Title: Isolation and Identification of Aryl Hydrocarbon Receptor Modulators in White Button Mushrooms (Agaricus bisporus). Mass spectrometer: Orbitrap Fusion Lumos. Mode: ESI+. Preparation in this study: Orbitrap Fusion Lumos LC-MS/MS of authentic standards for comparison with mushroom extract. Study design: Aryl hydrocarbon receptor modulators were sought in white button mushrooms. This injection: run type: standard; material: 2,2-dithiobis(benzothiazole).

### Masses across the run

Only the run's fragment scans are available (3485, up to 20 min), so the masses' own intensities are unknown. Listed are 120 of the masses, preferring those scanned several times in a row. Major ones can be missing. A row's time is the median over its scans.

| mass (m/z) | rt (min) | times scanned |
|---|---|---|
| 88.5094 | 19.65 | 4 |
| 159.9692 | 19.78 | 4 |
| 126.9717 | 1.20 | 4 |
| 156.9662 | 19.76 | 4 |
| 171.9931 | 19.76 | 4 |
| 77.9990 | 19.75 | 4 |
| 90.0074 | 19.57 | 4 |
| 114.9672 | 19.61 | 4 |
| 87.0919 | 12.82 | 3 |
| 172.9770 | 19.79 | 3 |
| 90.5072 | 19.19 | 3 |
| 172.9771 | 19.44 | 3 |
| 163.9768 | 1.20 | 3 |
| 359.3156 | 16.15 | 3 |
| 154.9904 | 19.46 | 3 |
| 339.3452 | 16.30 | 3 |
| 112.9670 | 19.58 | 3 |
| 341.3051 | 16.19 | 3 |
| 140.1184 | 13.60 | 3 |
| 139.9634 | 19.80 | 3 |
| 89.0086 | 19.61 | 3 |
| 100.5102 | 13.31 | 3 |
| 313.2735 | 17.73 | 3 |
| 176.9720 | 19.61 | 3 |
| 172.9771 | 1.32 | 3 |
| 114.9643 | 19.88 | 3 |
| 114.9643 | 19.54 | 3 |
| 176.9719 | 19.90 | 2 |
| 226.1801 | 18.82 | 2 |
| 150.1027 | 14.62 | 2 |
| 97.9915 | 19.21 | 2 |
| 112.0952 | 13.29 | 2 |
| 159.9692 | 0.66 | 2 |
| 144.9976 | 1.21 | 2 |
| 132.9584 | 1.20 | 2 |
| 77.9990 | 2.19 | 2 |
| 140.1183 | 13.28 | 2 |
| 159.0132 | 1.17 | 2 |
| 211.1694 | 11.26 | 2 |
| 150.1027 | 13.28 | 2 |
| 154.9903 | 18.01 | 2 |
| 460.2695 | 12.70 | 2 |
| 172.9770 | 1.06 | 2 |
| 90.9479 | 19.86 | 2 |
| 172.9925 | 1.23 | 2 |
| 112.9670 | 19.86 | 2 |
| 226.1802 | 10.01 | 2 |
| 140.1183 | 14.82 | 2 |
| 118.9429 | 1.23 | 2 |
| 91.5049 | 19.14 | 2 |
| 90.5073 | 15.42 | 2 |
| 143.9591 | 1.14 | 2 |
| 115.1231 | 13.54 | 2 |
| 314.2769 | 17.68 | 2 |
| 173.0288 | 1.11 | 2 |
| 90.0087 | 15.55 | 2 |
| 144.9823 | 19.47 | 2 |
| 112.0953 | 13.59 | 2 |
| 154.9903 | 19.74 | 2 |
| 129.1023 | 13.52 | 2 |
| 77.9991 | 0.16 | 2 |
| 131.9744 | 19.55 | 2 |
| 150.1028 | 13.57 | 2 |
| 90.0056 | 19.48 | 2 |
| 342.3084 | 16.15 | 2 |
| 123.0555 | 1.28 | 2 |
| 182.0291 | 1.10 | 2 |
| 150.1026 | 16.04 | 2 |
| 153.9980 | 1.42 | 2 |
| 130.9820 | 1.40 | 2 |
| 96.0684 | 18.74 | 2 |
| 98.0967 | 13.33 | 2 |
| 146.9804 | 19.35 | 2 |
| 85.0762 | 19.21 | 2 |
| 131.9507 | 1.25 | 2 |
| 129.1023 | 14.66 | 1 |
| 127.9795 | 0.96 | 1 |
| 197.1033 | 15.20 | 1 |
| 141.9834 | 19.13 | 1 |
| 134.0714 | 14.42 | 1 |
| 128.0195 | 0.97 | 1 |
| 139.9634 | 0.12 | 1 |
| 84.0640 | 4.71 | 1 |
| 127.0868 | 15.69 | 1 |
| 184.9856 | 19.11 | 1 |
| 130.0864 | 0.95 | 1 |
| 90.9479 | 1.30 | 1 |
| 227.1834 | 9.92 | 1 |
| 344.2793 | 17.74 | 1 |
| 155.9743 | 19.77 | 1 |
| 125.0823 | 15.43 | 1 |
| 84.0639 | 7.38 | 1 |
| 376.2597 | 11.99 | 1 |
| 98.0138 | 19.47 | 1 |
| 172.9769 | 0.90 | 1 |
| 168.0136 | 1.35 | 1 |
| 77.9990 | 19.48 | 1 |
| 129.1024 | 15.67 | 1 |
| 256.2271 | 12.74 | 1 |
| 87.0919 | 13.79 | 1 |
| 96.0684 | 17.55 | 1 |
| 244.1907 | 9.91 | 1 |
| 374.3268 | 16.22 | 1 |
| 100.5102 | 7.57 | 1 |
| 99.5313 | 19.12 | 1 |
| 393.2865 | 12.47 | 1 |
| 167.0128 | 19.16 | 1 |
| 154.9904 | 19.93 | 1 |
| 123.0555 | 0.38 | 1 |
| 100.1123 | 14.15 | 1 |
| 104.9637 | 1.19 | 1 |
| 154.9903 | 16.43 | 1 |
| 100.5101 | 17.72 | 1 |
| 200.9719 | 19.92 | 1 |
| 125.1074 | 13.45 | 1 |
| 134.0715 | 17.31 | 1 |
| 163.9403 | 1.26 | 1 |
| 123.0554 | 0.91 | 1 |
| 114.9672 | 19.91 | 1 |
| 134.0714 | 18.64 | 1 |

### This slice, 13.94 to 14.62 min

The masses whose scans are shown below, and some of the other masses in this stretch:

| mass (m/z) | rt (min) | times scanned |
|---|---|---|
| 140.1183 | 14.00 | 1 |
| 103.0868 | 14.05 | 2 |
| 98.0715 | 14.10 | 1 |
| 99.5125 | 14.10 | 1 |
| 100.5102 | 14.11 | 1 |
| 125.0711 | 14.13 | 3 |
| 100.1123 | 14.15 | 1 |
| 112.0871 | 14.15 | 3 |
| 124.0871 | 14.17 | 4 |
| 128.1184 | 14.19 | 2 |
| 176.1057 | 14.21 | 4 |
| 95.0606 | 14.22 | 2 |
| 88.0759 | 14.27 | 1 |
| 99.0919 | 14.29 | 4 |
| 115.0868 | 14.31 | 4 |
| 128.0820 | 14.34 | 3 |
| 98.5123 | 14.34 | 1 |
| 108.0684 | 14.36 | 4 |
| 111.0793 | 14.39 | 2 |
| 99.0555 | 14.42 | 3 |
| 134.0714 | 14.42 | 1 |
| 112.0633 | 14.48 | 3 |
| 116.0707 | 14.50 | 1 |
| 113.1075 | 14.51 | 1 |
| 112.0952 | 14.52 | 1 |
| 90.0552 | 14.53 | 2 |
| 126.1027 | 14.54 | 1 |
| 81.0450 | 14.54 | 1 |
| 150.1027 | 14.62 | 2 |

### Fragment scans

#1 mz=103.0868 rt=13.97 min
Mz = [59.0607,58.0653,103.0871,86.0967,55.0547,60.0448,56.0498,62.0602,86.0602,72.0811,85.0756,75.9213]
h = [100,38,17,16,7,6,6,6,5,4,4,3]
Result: C4H11N2O+; most likely C4H10N2O as [M+H]+. No structure assigned. Confidence 0.91.
Ranked candidates for C4H10N2O [M+H]+:
  0.04 1,4,5-oxadiazepane, C1COCCNN1
  0.04 2-methyl-1,3,4-oxadiazinane, CC1NNCCO1
  0.04 2,5-dimethyl-1,3,4-oxadiazolidine, CC1NNC(C)O1
  0.88 other
Peak formulas, by exact mass:
  103.0871 C4H11N2O+ precursor
  86.0602 C4H8NO+ loss of NH3
  62.0602 C2H8NO+ loss of C2H3N
  60.0448 C2H6NO+ loss of C2H5N
  59.0607 C2H7N2+ loss of C2H4O
  58.0653 C3H8N+ loss of CH3NO
  56.0498 C3H6N+ loss of CH5NO

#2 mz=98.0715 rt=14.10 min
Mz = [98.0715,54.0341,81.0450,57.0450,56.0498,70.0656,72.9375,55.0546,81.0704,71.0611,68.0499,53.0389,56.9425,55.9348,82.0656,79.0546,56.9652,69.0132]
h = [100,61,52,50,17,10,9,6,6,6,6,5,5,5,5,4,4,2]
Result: The ion is C4H8N3+. Confidence 1.00.
Peak formulas, by exact mass:
  98.0715 C4H8N3+ precursor
  81.0450 C4H5N2+ loss of NH3
  71.0611 C3H7N2+ loss of HCN
  57.0450 C2H5N2+ loss of C2H3N
  56.0498 C3H6N+ loss of CH2N2
  54.0341 C3H4N+ loss of CH4N2

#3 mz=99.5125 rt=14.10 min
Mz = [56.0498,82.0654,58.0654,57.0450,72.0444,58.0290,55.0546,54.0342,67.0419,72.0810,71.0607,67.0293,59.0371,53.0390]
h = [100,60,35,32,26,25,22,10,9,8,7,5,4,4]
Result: No confident formula. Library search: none.

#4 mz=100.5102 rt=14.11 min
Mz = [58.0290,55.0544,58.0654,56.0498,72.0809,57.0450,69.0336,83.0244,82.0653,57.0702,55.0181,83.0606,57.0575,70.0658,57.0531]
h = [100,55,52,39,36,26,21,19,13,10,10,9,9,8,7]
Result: No confident formula. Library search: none.

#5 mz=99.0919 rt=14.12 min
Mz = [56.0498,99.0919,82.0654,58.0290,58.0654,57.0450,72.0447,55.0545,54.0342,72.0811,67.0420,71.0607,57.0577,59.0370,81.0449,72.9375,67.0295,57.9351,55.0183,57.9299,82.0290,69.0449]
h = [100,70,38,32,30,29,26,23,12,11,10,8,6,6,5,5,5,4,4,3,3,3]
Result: The ion is C5H11N2+. Confidence 0.99.
Peak formulas, by exact mass:
  99.0919 C5H11N2+ precursor
  82.0654 C5H8N+ loss of NH3
  72.0811 C4H10N+ loss of HCN
  71.0607 C3H7N2+ loss of C2H4
  58.0654 C3H8N+ loss of C2H3N
  57.0450 C2H5N2+ loss of C3H6
  56.0498 C3H6N+ loss of C2H5N
  55.0545 C4H7+ loss of CH4N2
  54.0342 C3H4N+ loss of C2H7N

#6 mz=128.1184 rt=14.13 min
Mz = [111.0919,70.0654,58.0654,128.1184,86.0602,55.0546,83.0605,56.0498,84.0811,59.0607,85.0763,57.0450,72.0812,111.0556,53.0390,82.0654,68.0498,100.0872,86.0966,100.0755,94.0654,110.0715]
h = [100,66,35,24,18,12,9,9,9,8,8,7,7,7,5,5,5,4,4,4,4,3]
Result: The ion is C6H14N3+. Confidence 1.00.
Ranked candidates for C6H13N3 [M+H]+:
  0.08 3-(3-aminopropylamino)propanenitrile, N#CCCNCCCN
  0.06 (2-methyl-1,4,5,6-tetrahydropyrimidin-6-yl)methanamine, CC1=NCCC(CN)N1
  0.86 other
Peak formulas, by exact mass:
  128.1184 C6H14N3+ precursor
  111.0919 C6H11N2+ loss of NH3
  100.0872 C4H10N3+ loss of C2H4
  85.0763 C4H9N2+ loss of C2H5N
  84.0811 C5H10N+ loss of CH4N2
  83.0605 C4H7N2+ loss of C2H7N
  82.0654 C5H8N+ loss of CH6N2
  72.0812 C4H10N+ loss of C2H4N2
  70.0654 C4H8N+ loss of C2H6N2
  68.0498 C4H6N+ loss of C2H8N2
  59.0607 C2H7N2+ loss of C4H7N
  58.0654 C3H8N+ loss of C3H6N2
  57.0450 C2H5N2+ loss of C4H9N
  56.0498 C3H6N+ loss of C3H8N2
  55.0546 C4H7+ loss of C2H7N3
  53.0390 C4H5+ loss of C2H9N3

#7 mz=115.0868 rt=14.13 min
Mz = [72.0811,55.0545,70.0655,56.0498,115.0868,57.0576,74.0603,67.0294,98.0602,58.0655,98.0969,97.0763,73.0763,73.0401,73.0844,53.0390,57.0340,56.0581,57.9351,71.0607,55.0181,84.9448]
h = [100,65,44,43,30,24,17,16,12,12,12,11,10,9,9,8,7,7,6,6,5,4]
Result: C5H11N2O+; most likely C5H10N2O as [M+H]+. No structure assigned. Confidence 0.86.
Peak formulas, by exact mass:
  115.0868 C5H11N2O+ precursor
  98.0602 C5H8NO+ loss of NH3
  97.0763 C5H9N2+ loss of H2O
  74.0603 C3H8NO+ loss of C2H3N
  73.0763 C3H9N2+ loss of C2H2O
  73.0401 C2H5N2O+ loss of C3H6
  72.0811 C4H10N+ loss of HNCO
  71.0607 C3H7N2+ loss of C2H4O
  70.0655 C4H8N+ loss of CH3NO
  67.0294 C3H3N2+
  58.0655 C3H8N+ loss of C2H3NO
  57.0340 C3H5O+ loss of C2H6N2
  56.0498 C3H6N+ loss of C2H5NO
  55.0545 C4H7+ loss of CH4N2O
  55.0181 C3H3O+ loss of C2H8N2
  53.0390 C4H5+ loss of CH6N2O

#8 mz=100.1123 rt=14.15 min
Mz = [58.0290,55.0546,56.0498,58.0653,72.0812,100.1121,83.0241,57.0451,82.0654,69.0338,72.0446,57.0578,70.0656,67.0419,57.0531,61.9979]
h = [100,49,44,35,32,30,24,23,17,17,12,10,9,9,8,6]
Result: C6H14N+; most likely C6H13N as [M+H]+. No structure assigned.

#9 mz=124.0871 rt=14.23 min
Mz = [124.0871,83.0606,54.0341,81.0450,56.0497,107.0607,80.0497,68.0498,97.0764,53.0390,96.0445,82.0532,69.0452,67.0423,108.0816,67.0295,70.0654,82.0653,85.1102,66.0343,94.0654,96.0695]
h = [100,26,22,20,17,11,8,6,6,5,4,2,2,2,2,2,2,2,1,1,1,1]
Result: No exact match. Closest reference: 5-methylcytosine, Cc1cnc(=O)[nH]c1N ([M+H]+ 126.0662), shifted by -1.9793 (+CH2 -O). (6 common, 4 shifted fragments) That gives C6H9N3 ([M+H]+). Treat the relationship as a lead only.
Peak formulas, by exact mass:
  124.0871 C6H10N3+ precursor
  107.0607 C6H7N2+ loss of NH3
  83.0606 C4H7N2+ loss of C2H3N
  81.0450 C4H5N2+ loss of C2H5N
  80.0497 C5H6N+ loss of CH4N2
  69.0452 C3H5N2+ loss of C3H5N
  67.0295 C3H3N2+ loss of C3H7N
  66.0343 C4H4N+ loss of C2H6N2
  56.0497 C3H6N+ loss of C3H4N2
  54.0341 C3H4N+ loss of C3H6N2

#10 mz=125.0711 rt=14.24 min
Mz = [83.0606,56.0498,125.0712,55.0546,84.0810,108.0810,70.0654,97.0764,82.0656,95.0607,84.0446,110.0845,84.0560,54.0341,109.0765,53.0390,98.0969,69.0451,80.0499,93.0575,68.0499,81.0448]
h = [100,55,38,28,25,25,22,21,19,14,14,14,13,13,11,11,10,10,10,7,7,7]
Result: C6H9N2O+; most likely C6H8N2O as [M+H]+. No structure assigned. Confidence 0.95.
Peak formulas, by exact mass:
  125.0712 C6H9N2O+ precursor
  97.0764 C5H9N2+ loss of CO
  95.0607 C5H7N2+ loss of CH2O
  84.0446 C4H6NO+ loss of C2H3N
  83.0606 C4H7N2+ loss of C2H2O
  82.0656 C5H8N+ loss of HNCO
  81.0448 C4H5N2+ loss of C2H4O
  80.0499 C5H6N+ loss of CH3NO
  70.0654 C4H8N+ loss of C2HNO
  69.0451 C3H5N2+ loss of C3H4O
  68.0499 C4H6N+ loss of C2H3NO
  56.0498 C3H6N+ loss of C3H3NO
  55.0546 C4H7+ loss of C2H2N2O
  54.0341 C3H4N+ loss of C3H5NO
  53.0390 C4H5+ loss of C2H4N2O

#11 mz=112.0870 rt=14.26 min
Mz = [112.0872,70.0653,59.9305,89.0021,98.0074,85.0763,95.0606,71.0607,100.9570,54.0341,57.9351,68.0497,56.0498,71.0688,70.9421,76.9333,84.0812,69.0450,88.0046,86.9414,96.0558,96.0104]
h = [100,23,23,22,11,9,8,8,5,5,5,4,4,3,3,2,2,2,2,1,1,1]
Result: Tentative composition C5H10N3+.

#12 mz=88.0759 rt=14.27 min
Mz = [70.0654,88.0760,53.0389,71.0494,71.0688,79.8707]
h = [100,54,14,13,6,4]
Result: C4H10NO+; most likely C4H9NO as [M+H]+. No structure assigned. Confidence 0.84.
Ranked candidates for C4H9NO [M+H]+:
  0.08 3-aminobut-3-en-2-ol, C=C(N)C(C)O
  0.03 2-(methylideneamino)propan-1-ol, C=NC(C)CO
  0.89 other
Peak formulas, by exact mass:
  88.0760 C4H10NO+ precursor
  71.0494 C4H7O+ loss of NH3
  70.0654 C4H8N+ loss of H2O
  53.0389 C4H5+ loss of H2O + NH3

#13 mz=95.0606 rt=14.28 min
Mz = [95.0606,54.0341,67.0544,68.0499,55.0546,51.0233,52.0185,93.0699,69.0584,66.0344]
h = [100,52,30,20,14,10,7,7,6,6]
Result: The ion is C5H7N2+. Confidence 1.00.
Peak formulas, by exact mass:
  95.0606 C5H7N2+ precursor
  68.0499 C4H6N+ loss of HCN
  66.0344 C4H4N+ loss of CH3N
  55.0546 C4H7+ loss of CN2
  54.0341 C3H4N+ loss of C2H3N
  52.0185 C3H2N+ loss of C2H5N
  51.0233 C4H3+ loss of CH4N2

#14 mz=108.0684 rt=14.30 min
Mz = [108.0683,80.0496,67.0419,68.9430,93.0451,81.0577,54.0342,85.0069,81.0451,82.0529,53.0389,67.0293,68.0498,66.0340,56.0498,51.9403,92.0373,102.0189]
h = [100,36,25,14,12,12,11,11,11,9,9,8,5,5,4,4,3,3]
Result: Losses from the precursor: HCN to 81.0577. Low-mass fragments fit 93.0451 C5H5N2+, 81.0451 C4H5N2+, 80.0496 C5H6N+, 68.0498 C4H6N+, 67.0293 C3H3N2+, 66.0340 C4H4N+, 54.0342 C3H4N+, 53.0389 C4H5+. No confident formula. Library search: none.

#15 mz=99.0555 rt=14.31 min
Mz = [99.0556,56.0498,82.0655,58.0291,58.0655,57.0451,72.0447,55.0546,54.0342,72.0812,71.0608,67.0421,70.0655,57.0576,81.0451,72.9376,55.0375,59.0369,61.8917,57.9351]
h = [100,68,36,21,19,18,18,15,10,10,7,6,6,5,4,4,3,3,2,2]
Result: The ion is C4H7N2O+. Confidence 0.99.
Peak formulas, by exact mass:
  99.0556 C4H7N2O+ precursor
  81.0451 C4H5N2+ loss of H2O
  72.0447 C3H6NO+ loss of HCN
  71.0608 C3H7N2+ loss of CO
  58.0291 C2H4NO+ loss of C2H3N
  57.0451 C2H5N2+ loss of C2H2O
  56.0498 C3H6N+ loss of HNCO
  54.0342 C3H4N+ loss of CH3NO

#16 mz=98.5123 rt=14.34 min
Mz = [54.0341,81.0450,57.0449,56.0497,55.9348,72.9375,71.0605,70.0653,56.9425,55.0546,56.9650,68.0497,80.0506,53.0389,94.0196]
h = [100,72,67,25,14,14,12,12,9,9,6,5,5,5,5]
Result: No confident formula. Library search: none.

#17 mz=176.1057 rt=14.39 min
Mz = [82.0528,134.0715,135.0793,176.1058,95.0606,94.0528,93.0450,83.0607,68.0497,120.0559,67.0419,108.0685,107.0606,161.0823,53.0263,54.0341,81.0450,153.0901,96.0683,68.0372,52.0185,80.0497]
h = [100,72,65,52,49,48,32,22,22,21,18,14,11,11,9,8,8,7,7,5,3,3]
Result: Low-mass fragments fit 161.0823 C8H9N4+, 134.0715 C7H8N3+, 120.0559 C6H6N3+, 107.0606 C6H7N2+, 68.0497 C4H6N+, 54.0341 C3H4N+. No confident formula. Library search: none.

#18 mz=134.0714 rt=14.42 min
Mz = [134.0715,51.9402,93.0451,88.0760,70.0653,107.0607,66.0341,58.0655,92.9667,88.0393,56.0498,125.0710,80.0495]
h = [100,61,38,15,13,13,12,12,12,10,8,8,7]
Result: The ion is C7H8N3+. Another ion of the same compound would help confirm this.

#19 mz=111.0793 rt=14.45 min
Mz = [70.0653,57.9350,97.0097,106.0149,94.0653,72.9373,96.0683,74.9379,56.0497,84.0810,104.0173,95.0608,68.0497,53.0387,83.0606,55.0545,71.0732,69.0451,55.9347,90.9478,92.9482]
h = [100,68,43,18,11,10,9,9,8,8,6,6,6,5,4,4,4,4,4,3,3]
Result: Low-mass fragments fit 95.0608 C5H7N2+, 70.0653 C4H8N+, 68.0497 C4H6N+, 56.0497 C3H6N+, 53.0387 C4H5+. Often a marker: 70.0653 (proline immonium); isomers are possible. No confident formula. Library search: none.

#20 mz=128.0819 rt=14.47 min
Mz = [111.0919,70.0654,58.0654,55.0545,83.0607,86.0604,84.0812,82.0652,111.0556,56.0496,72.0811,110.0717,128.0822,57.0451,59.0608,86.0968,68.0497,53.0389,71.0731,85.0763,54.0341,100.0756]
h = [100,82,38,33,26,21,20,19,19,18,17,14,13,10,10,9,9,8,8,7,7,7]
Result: Tentative composition C5H10N3O+. Confidence 0.80.
Peak formulas, by exact mass:
  128.0822 C5H10N3O+ precursor
  111.0556 C5H7N2O+ loss of NH3
  110.0717 C5H8N3+ loss of H2O
  86.0604 C4H8NO+ loss of CH2N2
  85.0763 C4H9N2+ loss of HNCO
  83.0607 C4H7N2+ loss of CH3NO
  72.0811 C4H10N+ loss of CN2O
  70.0654 C4H8N+ loss of CH2N2O
  68.0497 C4H6N+ loss of CH4N2O
  59.0608 C2H7N2+ loss of C3H3NO
  58.0654 C3H8N+ loss of C2H2N2O
  57.0451 C2H5N2+ loss of C3H5NO
  56.0496 C3H6N+ loss of C2H4N2O
  55.0545 C4H7+ loss of CH3N3O
  54.0341 C3H4N+ loss of C2H6N2O
  53.0389 C4H5+ loss of CH5N3O

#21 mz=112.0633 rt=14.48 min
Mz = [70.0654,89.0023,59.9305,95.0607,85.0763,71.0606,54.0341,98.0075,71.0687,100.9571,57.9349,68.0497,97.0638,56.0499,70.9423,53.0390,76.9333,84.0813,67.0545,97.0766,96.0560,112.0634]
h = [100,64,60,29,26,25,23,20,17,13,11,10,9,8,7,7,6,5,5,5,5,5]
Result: Low-mass fragments fit 95.0607 C5H7N2+, 71.0606 C3H7N2+, 70.0654 C4H8N+, 68.0497 C4H6N+, 67.0545 C5H7+, 56.0499 C3H6N+, 54.0341 C3H4N+, 53.0390 C4H5+. Often a marker: 70.0654 (proline immonium); isomers are possible. No confident formula. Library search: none.

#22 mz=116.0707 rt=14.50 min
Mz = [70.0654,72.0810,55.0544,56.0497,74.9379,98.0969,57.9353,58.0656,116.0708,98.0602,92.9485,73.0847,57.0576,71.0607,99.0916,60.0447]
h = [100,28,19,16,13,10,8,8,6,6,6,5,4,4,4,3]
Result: Likely Proline, O=C(O)C1CCCN1 (C5H9NO2, [M+H]+). Confidence 0.88.
Ranked candidates for C5H9NO2 [M+H]+:
  0.88 Proline, O=C(O)C1CCCN1
  0.12 other
Peak formulas, by exact mass:
  116.0708 C5H10NO2+ precursor
  98.0602 C5H8NO+ loss of H2O
  72.0810 C4H10N+ loss of CO2
  70.0654 C4H8N+ pyrrolinium (proline/pyrrolidine immonium)
  58.0656 C3H8N+ loss of C2H2O2
  56.0497 C3H6N+ loss of C2H4O2
  55.0544 C4H7+ loss of CH3NO2

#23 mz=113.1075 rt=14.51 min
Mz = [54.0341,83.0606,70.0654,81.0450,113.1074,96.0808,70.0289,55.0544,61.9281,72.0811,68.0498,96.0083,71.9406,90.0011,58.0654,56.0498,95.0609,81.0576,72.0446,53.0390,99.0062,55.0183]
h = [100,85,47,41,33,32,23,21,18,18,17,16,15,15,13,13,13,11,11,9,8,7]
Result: C6H13N2+; most likely C6H12N2 as [M+H]+. No structure assigned. Confidence 0.87.
Peak formulas, by exact mass:
  113.1074 C6H13N2+ precursor
  96.0808 C6H10N+ loss of NH3
  83.0606 C4H7N2+ loss of C2H6
  72.0811 C4H10N+ loss of C2H3N
  70.0654 C4H8N+ loss of C2H5N
  68.0498 C4H6N+ loss of C2H7N
  58.0654 C3H8N+ loss of C3H5N
  56.0498 C3H6N+ loss of C3H7N
  55.0544 C4H7+ loss of C2H6N2
  54.0341 C3H4N+ loss of C3H9N
  53.0390 C4H5+ loss of C2H8N2

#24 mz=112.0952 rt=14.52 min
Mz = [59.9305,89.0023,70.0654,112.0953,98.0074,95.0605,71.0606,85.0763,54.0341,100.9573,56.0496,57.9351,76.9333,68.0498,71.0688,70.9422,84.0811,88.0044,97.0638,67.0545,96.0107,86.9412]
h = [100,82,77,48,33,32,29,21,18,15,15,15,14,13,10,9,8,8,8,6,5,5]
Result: Tentative composition C6H11N2+. The selected precursor is its M+1 isotope peak.

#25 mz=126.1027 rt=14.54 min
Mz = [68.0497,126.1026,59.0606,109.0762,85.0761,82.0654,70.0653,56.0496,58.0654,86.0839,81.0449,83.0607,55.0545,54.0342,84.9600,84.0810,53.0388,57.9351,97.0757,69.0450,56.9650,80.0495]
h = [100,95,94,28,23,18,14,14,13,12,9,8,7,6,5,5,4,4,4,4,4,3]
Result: The ion is C6H12N3+. Confidence 1.00.
Peak formulas, by exact mass:
  126.1026 C6H12N3+ precursor
  109.0762 C6H9N2+ loss of NH3
  97.0757 C5H9N2+ loss of CH3N
  85.0761 C4H9N2+ loss of C2H3N
  84.0810 C5H10N+ loss of CH2N2
  83.0607 C4H7N2+ loss of C2H5N
  82.0654 C5H8N+ loss of CH4N2
  81.0449 C4H5N2+ loss of C2H7N
  70.0653 C4H8N+ loss of C2H4N2
  68.0497 C4H6N+ loss of C2H6N2
  59.0606 C2H7N2+ loss of C4H5N
  58.0654 C3H8N+ loss of C3H4N2
  56.0496 C3H6N+ loss of C3H6N2
  55.0545 C4H7+ loss of C2H5N3
  54.0342 C3H4N+ loss of C3H8N2
  53.0388 C4H5+ loss of C2H7N3

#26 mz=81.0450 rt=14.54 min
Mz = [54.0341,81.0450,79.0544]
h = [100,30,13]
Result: Tentative composition C4H5N2+. A better scan would help confirm this. Confidence 0.87.
Ranked candidates for C4H4N2 [M+H]+:
  0.23 Pyrazine, c1cnccn1
  0.13 Pyrimidine, c1cncnc1
  0.04 Pyridazine, c1ccnnc1
  0.60 other
Peak formulas, by exact mass:
  81.0450 C4H5N2+ precursor
  54.0341 C3H4N+ loss of HCN

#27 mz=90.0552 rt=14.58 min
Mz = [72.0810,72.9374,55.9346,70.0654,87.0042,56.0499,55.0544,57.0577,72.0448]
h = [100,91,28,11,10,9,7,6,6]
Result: Tentative composition C3H8NO2+. Much of the strong signal is not assigned to this ion.

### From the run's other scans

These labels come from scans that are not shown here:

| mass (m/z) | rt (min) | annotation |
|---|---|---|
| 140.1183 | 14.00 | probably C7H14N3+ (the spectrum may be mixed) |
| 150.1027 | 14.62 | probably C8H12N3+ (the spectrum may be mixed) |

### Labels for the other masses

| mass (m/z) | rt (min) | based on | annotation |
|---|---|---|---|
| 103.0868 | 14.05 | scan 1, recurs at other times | probably C4H10N2O [M+H]+ (perhaps background, or a peak's tail) |
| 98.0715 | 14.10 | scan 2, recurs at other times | C4H8N3+ (perhaps background, or a peak's tail) |
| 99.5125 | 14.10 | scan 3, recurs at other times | not assigned (perhaps background, or a peak's tail) |
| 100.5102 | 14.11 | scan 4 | not assigned |
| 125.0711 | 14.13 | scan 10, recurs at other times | probably C6H8N2O [M+H]+ (perhaps background, or a peak's tail) |
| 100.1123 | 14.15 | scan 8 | probably C6H13N [M+H]+ |
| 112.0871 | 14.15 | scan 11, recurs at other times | tentatively C5H10N3+ (perhaps background, or a peak's tail) |
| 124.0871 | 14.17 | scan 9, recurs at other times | probably C6H9N3 [M+H]+ (perhaps background, or a peak's tail) |
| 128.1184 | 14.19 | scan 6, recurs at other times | C6H14N3+ (perhaps background, or a peak's tail) |
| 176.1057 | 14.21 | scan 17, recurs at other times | not assigned (perhaps background, or a peak's tail) |
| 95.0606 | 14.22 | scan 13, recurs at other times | C5H7N2+ (perhaps background, or a peak's tail) |
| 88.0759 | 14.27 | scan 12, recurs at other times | probably C4H9NO [M+H]+ (perhaps background, or a peak's tail) |
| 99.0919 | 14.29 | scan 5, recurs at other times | C5H11N2+ (perhaps background, or a peak's tail) |
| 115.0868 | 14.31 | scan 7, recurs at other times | probably C5H10N2O [M+H]+ (perhaps background, or a peak's tail) |
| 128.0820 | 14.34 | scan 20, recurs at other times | tentatively C5H10N3O+ (perhaps background, or a peak's tail) |
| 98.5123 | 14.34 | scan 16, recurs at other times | not assigned (perhaps background, or a peak's tail) |
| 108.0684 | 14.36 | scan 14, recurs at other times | not assigned (perhaps background, or a peak's tail) |
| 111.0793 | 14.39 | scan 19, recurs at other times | not assigned (perhaps background, or a peak's tail) |
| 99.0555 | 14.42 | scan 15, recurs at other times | C4H7N2O+ (perhaps background, or a peak's tail) |
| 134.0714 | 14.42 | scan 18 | probably C7H8N3+ |
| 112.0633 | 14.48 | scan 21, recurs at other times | not assigned (perhaps background, or a peak's tail) |
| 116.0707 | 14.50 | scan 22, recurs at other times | likely Proline, C5H9NO2 [M+H]+ (perhaps background, or a peak's tail) |
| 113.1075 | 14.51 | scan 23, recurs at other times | probably C6H12N2 [M+H]+ (perhaps background, or a peak's tail) |
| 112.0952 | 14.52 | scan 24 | perhaps an isotope peak of C6H11N2+ |
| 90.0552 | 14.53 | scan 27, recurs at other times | tentatively C3H8NO2+ (the spectrum may be mixed) (perhaps background, or a peak's tail) |
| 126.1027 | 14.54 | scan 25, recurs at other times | C6H12N3+ (perhaps background, or a peak's tail) |
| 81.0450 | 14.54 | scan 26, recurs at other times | tentatively C4H5N2+ (perhaps background, or a peak's tail) |